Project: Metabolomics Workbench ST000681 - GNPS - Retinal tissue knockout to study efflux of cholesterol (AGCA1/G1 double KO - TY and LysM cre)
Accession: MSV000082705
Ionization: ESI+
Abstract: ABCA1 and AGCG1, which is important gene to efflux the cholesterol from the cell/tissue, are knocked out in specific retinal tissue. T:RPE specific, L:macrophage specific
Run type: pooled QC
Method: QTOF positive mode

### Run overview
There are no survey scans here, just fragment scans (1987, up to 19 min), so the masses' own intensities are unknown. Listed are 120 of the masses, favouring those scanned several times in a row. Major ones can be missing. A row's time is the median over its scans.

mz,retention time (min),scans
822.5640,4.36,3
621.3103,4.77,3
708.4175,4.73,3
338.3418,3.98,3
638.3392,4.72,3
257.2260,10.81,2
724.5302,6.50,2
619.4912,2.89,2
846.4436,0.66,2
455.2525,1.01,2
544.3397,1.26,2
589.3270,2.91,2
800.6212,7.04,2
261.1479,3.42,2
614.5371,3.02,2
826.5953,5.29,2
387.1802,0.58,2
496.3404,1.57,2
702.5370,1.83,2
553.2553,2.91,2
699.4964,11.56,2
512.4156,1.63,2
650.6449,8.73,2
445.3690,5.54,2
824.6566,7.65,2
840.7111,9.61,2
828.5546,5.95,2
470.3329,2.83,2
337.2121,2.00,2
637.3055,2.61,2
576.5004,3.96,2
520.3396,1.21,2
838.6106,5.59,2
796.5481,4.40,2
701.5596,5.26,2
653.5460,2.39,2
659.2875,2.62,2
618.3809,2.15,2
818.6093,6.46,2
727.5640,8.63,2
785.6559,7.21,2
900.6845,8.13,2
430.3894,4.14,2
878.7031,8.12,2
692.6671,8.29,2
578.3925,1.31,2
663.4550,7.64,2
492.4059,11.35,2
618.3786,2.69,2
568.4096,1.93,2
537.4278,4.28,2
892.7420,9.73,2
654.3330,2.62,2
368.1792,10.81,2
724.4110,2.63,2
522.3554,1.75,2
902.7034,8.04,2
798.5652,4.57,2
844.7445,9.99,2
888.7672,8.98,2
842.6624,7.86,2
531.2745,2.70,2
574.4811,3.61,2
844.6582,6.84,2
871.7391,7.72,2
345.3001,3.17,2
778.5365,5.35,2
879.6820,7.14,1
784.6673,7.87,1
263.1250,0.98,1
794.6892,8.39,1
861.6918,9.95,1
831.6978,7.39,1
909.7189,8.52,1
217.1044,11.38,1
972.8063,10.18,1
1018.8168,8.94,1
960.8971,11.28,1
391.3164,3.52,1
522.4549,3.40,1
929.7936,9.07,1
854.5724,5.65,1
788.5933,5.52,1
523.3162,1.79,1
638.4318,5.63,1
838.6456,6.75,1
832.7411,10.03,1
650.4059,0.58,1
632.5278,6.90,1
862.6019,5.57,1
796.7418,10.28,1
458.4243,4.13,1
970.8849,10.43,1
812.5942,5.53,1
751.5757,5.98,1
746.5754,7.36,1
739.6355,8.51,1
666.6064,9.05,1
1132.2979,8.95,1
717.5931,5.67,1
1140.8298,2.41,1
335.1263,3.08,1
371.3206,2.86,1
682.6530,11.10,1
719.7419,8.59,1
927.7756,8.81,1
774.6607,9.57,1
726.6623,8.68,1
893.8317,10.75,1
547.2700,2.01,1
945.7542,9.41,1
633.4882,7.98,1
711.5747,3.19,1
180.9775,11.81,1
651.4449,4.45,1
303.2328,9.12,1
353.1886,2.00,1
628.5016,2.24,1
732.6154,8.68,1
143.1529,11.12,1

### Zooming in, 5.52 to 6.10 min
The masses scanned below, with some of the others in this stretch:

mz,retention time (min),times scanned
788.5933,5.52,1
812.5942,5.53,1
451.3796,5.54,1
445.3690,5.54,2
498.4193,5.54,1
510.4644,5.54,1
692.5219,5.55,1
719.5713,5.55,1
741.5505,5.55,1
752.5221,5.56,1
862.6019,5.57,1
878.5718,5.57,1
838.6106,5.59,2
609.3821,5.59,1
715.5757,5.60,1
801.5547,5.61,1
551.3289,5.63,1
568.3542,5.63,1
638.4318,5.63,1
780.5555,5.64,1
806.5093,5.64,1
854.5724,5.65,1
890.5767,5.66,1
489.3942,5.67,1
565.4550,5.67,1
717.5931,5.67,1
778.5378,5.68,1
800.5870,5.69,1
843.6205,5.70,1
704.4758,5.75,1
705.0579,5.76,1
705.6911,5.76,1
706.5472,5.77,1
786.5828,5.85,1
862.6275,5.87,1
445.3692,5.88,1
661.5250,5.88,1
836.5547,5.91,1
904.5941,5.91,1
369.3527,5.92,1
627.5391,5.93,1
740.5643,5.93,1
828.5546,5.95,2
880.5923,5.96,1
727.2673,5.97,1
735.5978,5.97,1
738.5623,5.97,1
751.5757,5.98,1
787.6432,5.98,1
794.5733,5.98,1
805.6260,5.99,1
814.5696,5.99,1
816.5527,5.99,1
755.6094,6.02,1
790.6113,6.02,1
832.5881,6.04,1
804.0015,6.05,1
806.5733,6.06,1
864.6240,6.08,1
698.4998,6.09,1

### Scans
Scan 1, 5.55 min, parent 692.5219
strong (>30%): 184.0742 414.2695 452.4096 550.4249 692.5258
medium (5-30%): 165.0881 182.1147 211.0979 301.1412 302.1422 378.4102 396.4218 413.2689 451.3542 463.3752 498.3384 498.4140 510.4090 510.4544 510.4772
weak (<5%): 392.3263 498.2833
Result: A weak lead: PC 29:0, C37H74NO8P, [M+H]+.
Peak formulas, by exact mass:
378.4102: C26H52N+
392.3263: C21H47NO3P+
396.4218: C26H54NO+
413.2689: C19H42O7P+
451.3542: C24H52O5P+
452.4096: C28H54NO3+
498.4140: C29H56NO5+ (loss of C8H19O3P)
550.4249: C29H61NO6P+ (loss of C8H14O2)
692.5258: precursor

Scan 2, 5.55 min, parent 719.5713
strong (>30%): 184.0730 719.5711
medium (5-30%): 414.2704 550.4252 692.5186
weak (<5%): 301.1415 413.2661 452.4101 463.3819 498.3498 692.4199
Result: Ion C39H80N2O7P+, likely [M+H]+ of C39H79N2O7P; structure open. This scan alone may not settle the call.
Peak formulas, by exact mass:
184.0730: C5H15NO4P+
413.2661: C19H42O7P+
452.4101: C28H54NO3+
550.4252: C29H61NO6P+ (loss of C10H19NO)
719.5711: precursor

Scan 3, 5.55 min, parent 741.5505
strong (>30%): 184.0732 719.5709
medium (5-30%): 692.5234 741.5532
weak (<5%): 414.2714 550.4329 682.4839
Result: Appears at about the same time as scan 2, and the two masses fit one molecule, C39H79N2O7P, as [M+H]+ there and [M+Na]+ here. So this ion is probably C39H79N2NaO7P+.

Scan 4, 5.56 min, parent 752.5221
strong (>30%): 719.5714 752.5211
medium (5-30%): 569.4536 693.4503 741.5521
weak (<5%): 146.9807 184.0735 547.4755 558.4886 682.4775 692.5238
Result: Best ion formula, uncertain: C40H76NNaO8P+.

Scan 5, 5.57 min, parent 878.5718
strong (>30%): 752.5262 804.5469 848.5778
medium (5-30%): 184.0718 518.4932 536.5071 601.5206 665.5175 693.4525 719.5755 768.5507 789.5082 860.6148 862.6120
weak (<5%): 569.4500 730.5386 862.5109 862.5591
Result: Best ion formula, uncertain: C52H81NO8P+. This scan alone may not settle the call.

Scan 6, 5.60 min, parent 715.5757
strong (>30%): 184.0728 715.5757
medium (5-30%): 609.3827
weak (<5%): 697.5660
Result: Lipid: SM 35:2;O2 (C40H79N2O6P, [M+H]+). Only the total of carbons and double bonds is known.
Peak formulas, by exact mass:
184.0728: C5H15NO4P+
715.5757: precursor

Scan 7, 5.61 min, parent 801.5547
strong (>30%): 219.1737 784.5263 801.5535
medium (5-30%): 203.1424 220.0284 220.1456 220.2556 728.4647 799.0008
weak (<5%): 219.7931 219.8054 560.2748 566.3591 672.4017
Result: Tentatively Irganox 3114, CC(C)(C)c1cc(Cn2c(=O)n(Cc3cc(C(C)(C)C)c(O)c(C(C)(C)C)c3)c(=O)n(Cc3cc(C(C)(C)C)c(O)c(C(C)(C)C)c3)c2=O)cc(C(C)(C)C)c1O (C48H69N3O6, [M+NH4]+). Class: Benzene and substituted derivatives.
Peak formulas, by exact mass:
203.1424: C14H19O+
219.1737: C15H23O+
728.4647: C44H62N3O6+ (loss of C4H11N)
784.5263: C48H70N3O6+ (loss of NH3)
801.5535: precursor
Chance of each structure for C48H69N3O6 [M+NH4]+:
Irganox 3114, CC(C)(C)c1cc(Cn2c(=O)n(Cc3cc(C(C)(C)C)c(O)c(C(C)(C)C)c3)c(=O)n(Cc3cc(C(C)(C)C)c(O)c(C(C)(C)C)c3)c2=O)cc(C(C)(C)C)c1O 0.66
none of these 0.34

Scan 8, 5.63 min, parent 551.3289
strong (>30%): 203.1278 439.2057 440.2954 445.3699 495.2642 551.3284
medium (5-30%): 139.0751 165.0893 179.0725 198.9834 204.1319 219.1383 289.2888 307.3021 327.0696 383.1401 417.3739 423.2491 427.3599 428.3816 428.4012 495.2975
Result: The ion is C34H48O4P+. This scan alone may not settle the call.

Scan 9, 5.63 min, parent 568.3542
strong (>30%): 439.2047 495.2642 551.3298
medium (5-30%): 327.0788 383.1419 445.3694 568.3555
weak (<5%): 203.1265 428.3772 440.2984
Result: Ion C34H51NO4P+, likely [M+NH4]+ of C34H47O4P; structure open.
Peak formulas, by exact mass:
327.0788: C18H16O4P+
383.1419: C22H24O4P+ (loss of C12H27N)
439.2047: C26H32O4P+ (loss of C8H19N)
495.2642: C30H40O4P+ (loss of C4H11N)
551.3298: C34H48O4P+ (loss of NH3)
568.3555: precursor
Chance of each structure for C34H47O4P [M+NH4]+:
bis(2,4-ditert-butylphenyl) phenyl phosphate, CC(C)(C)c1ccc(OP(=O)(Oc2ccccc2)Oc2ccc(C(C)(C)C)cc2C(C)(C)C)c(C(C)(C)C)c1 0.22
CC(C)(C)c1ccc(OP(=O)(Oc2ccc(C(C)(C)C)cc2)Oc2ccc(C(C)(C)C)cc2C(C)(C)C)cc1 (in silico) 0.12
none of these 0.66

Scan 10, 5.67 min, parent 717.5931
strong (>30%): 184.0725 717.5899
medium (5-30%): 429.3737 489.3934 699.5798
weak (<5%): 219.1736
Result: Lipid: SM 35:1;O2 (C40H81N2O6P, [M+H]+).
Peak formulas, by exact mass:
184.0725: C5H15NO4P+
219.1736: C15H23O+
699.5798: C40H80N2O5P+ (loss of H2O)
717.5899: precursor

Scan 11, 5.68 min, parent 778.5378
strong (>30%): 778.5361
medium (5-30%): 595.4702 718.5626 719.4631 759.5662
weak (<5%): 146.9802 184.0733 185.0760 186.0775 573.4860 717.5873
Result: Best ion formula, uncertain: C44H77NO8P+.

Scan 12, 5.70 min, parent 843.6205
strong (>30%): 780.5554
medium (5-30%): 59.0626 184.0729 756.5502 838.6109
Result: Best ion formula, uncertain: C46H88N2O9P+.
Peak formulas, by exact mass:
184.0729: C5H15NO4P+
756.5502: C42H79NO8P+ (loss of C4H9NO)
780.5554: C44H79NO8P+

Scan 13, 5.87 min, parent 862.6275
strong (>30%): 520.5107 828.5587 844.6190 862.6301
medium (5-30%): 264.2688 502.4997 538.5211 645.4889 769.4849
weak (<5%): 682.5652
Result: [M+H]+ of C46H87NO13. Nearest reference: Hex2Cer 18:1;O2/16:0; the fit is partial. Double-bond positions are not determined.
Peak formulas, by exact mass:
264.2688: C18H34N+
502.4997: C34H64NO+
520.5107: C34H66NO2+
538.5211: C34H68NO3+
682.5652: C40H76NO7+ (loss of C6H12O6)
844.6190: C46H86NO12+ (loss of H2O)
862.6301: precursor

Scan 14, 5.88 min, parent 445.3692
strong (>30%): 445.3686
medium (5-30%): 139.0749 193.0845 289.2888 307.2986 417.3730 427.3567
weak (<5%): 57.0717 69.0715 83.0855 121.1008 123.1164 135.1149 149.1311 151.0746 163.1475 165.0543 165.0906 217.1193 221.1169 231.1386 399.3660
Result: The ion is C29H49O3+.
Peak formulas, by exact mass:
83.0855: C6H11+
121.1008: C9H13+
123.1164: C9H15+
139.0749: C8H11O2+
149.1311: C11H17+
151.0746: C9H11O2+
163.1475: C12H19+
165.0543: C9H9O3+
165.0906: C10H13O2+
193.0845: C11H13O3+
221.1169: C13H17O3+
231.1386: C15H19O2+
289.2888: C21H37+ (loss of C8H12O3)
307.2986: C21H39O+ (loss of C8H10O2)
417.3730: C28H49O2+ (loss of CO)
427.3567: C29H47O2+ (loss of H2O)
445.3686: precursor

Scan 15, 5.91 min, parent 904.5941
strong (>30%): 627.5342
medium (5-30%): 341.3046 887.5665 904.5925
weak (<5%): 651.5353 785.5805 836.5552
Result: phosphatidylinositol; PI 38:4; C47H83O13P; [M+NH4]+.
Peak formulas, by exact mass:
341.3046: C21H41O3+
627.5342: C41H71O4+
887.5665: C47H84O13P+ (loss of NH3)
904.5925: precursor

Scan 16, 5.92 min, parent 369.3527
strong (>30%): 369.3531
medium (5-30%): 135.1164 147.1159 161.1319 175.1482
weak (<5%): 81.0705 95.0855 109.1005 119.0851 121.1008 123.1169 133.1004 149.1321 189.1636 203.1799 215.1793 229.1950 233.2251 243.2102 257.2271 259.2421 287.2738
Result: The ion is C27H45+. Class: Steroids and steroid derivatives.
Peak formulas, by exact mass:
81.0705: C6H9+
95.0855: C7H11+
109.1005: C8H13+
119.0851: C9H11+
121.1008: C9H13+
123.1169: C9H15+
133.1004: C10H13+
135.1164: C10H15+
147.1159: C11H15+
149.1321: C11H17+
161.1319: C12H17+
175.1482: C13H19+ (loss of C14H26)
189.1636: C14H21+ (loss of C13H24)
203.1799: C15H23+ (loss of C12H22)
215.1793: C16H23+ (loss of C11H22)
229.1950: C17H25+ (loss of C10H20)
233.2251: C17H29+ (loss of C10H16)
243.2102: C18H27+ (loss of C9H18)
257.2271: C19H29+ (loss of C8H16)
259.2421: C19H31+ (loss of C8H14)
287.2738: C21H35+ (loss of C6H10)
369.3531: precursor

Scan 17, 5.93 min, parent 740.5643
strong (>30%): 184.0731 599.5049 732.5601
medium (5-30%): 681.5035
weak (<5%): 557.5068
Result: Lipid: PC O-34:4 (C42H78NO7P, [M+H]+). Only the total of carbons and double bonds is known.
Peak formulas, by exact mass:
184.0731: C5H15NO4P+
599.5049: C39H67O4+

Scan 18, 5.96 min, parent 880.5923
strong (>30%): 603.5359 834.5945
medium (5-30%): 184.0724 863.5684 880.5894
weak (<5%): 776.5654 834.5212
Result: The ion is C45H87NO13P+. Class: Glycerophospholipids.
Peak formulas, by exact mass:
184.0724: C5H15NO4P+
603.5359: C39H71O4+
863.5684: C45H84O13P+ (loss of NH3)
880.5894: precursor

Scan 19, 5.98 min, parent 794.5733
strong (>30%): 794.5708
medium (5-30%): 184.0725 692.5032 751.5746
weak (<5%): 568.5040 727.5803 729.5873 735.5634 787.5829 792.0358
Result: The ion is C45H81NO8P+.
Peak formulas, by exact mass:
184.0725: C5H15NO4P+
735.5634: C44H80O6P+ (loss of CHNO2)
794.5708: precursor

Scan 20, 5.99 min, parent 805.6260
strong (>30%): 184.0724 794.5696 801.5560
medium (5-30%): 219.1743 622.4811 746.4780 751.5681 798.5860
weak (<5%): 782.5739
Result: The ion is C47H86N2O6P+.

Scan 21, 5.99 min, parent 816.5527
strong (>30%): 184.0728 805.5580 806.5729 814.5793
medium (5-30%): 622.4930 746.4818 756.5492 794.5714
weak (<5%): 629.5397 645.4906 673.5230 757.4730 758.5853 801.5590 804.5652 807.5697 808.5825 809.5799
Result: The ion is C45H80NNaO8P+. This ion alone may not settle the call. Much of the strong signal is not assigned to this ion.

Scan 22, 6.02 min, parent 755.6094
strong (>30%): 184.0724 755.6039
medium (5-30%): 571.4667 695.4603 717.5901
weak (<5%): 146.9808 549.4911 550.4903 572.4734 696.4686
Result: Ion C43H84N2O6P+, likely [M+H]+ of C43H83N2O6P; structure open. Class: Sphingolipids.
Peak formulas, by exact mass:
184.0724: C5H15NO4P+
717.5901: C40H82N2O6P+ (loss of C3H2)
755.6039: precursor

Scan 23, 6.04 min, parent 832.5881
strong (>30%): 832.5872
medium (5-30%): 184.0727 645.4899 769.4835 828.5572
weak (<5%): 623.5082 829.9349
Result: PC 40:7, C48H82NO8P, [M+H]+; phosphatidylcholine by its class-specific fragments. Sum composition; the individual chains are not resolved.
Peak formulas, by exact mass:
184.0727: C5H15NO4P+
832.5872: precursor

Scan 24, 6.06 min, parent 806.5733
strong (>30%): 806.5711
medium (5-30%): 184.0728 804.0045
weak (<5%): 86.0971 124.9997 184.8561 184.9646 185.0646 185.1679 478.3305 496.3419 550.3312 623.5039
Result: Level 3: PC 38:6 | C46H80NO8P | [M+H]+. Only the total of carbons and double bonds is known.
Peak formulas, by exact mass:
124.9997: C2H6O4P+
184.0728: C5H15NO4P+
550.3312: C30H49NO6P+
806.5711: precursor

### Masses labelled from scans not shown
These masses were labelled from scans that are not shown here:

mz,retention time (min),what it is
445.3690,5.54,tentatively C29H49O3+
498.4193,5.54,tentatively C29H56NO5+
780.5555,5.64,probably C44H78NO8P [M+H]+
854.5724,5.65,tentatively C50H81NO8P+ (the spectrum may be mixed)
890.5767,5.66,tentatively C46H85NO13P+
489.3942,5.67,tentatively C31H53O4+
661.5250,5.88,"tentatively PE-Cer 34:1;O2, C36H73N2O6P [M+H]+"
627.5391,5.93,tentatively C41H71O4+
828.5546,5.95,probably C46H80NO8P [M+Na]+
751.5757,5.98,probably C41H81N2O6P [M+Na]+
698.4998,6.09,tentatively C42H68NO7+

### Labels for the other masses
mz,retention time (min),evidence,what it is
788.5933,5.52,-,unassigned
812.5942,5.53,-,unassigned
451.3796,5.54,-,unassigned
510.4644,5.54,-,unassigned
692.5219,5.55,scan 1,"tentatively PC 29:0, C37H74NO8P [M+H]+"
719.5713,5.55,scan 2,probably C39H79N2O7P [M+H]+
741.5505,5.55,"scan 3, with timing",probably [M+Na]+ of the molecule that gives 719.5713 (C39H79N2O7P)
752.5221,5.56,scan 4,tentatively C40H76NNaO8P+
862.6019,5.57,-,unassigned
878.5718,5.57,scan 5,tentatively C52H81NO8P+
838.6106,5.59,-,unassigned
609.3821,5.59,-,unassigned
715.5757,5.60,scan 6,"SM 35:2;O2, C40H79N2O6P [M+H]+"
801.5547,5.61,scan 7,"tentatively Irganox 3114, C48H69N3O6 [M+NH4]+, usually a lab contaminant"
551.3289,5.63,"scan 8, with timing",probably [M+H]+ of the molecule that gives 568.3542 (C34H47O4P)
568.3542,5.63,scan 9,probably C34H47O4P [M+NH4]+
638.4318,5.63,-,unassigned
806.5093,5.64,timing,"probably [M+Na]+ of the molecule that gives 801.5547 (tentatively Irganox 3114), usually a lab contaminant"
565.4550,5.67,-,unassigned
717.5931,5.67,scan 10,"SM 35:1;O2, C40H81N2O6P [M+H]+"
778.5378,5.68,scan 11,tentatively C44H77NO8P+
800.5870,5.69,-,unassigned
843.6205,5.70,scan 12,tentatively C46H88N2O9P+
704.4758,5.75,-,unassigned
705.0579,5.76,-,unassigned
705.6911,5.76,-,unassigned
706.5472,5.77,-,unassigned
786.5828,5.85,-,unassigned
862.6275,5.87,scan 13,"tentatively Hex2Cer 18:1;O2/16:0 or an isomer, C46H87NO13 [M+H]+"
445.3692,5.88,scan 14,C29H49O3+
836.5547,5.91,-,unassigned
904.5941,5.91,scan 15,"PI 38:4, C47H83O13P [M+NH4]+"
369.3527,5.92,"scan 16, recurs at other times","C27H45+ (perhaps background, or a peak's tail)"
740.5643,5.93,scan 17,"PC O-34:4, C42H78NO7P [M+H]+"
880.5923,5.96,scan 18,C45H87NO13P+
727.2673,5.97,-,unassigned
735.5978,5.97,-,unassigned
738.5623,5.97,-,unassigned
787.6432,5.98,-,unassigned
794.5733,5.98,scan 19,C45H81NO8P+
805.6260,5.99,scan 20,probably C47H86N2O6P+
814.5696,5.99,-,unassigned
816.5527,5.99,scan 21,probably C45H80NNaO8P+ (the spectrum may be mixed)
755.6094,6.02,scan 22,probably C43H83N2O6P [M+H]+
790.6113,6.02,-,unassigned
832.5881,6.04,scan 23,"PC 40:7, C48H82NO8P [M+H]+"
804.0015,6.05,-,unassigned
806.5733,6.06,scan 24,"PC 38:6, C46H80NO8P [M+H]+"
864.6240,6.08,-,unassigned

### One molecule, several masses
- At 5.55 min, 2 masses probably come from one molecule, C39H79N2O7P: 719.5713 [M+H]+ and 741.5505 [M+Na]+.
- At 5.61 min, 2 masses probably come from one molecule, tentatively Irganox 3114 (C48H69N3O6), usually a lab contaminant: 801.5547 [M+NH4]+ and 806.5093 [M+Na]+.
- At 5.63 min, 2 masses probably come from one molecule, C34H47O4P: 568.3542 [M+NH4]+ and 551.3289 [M+H]+.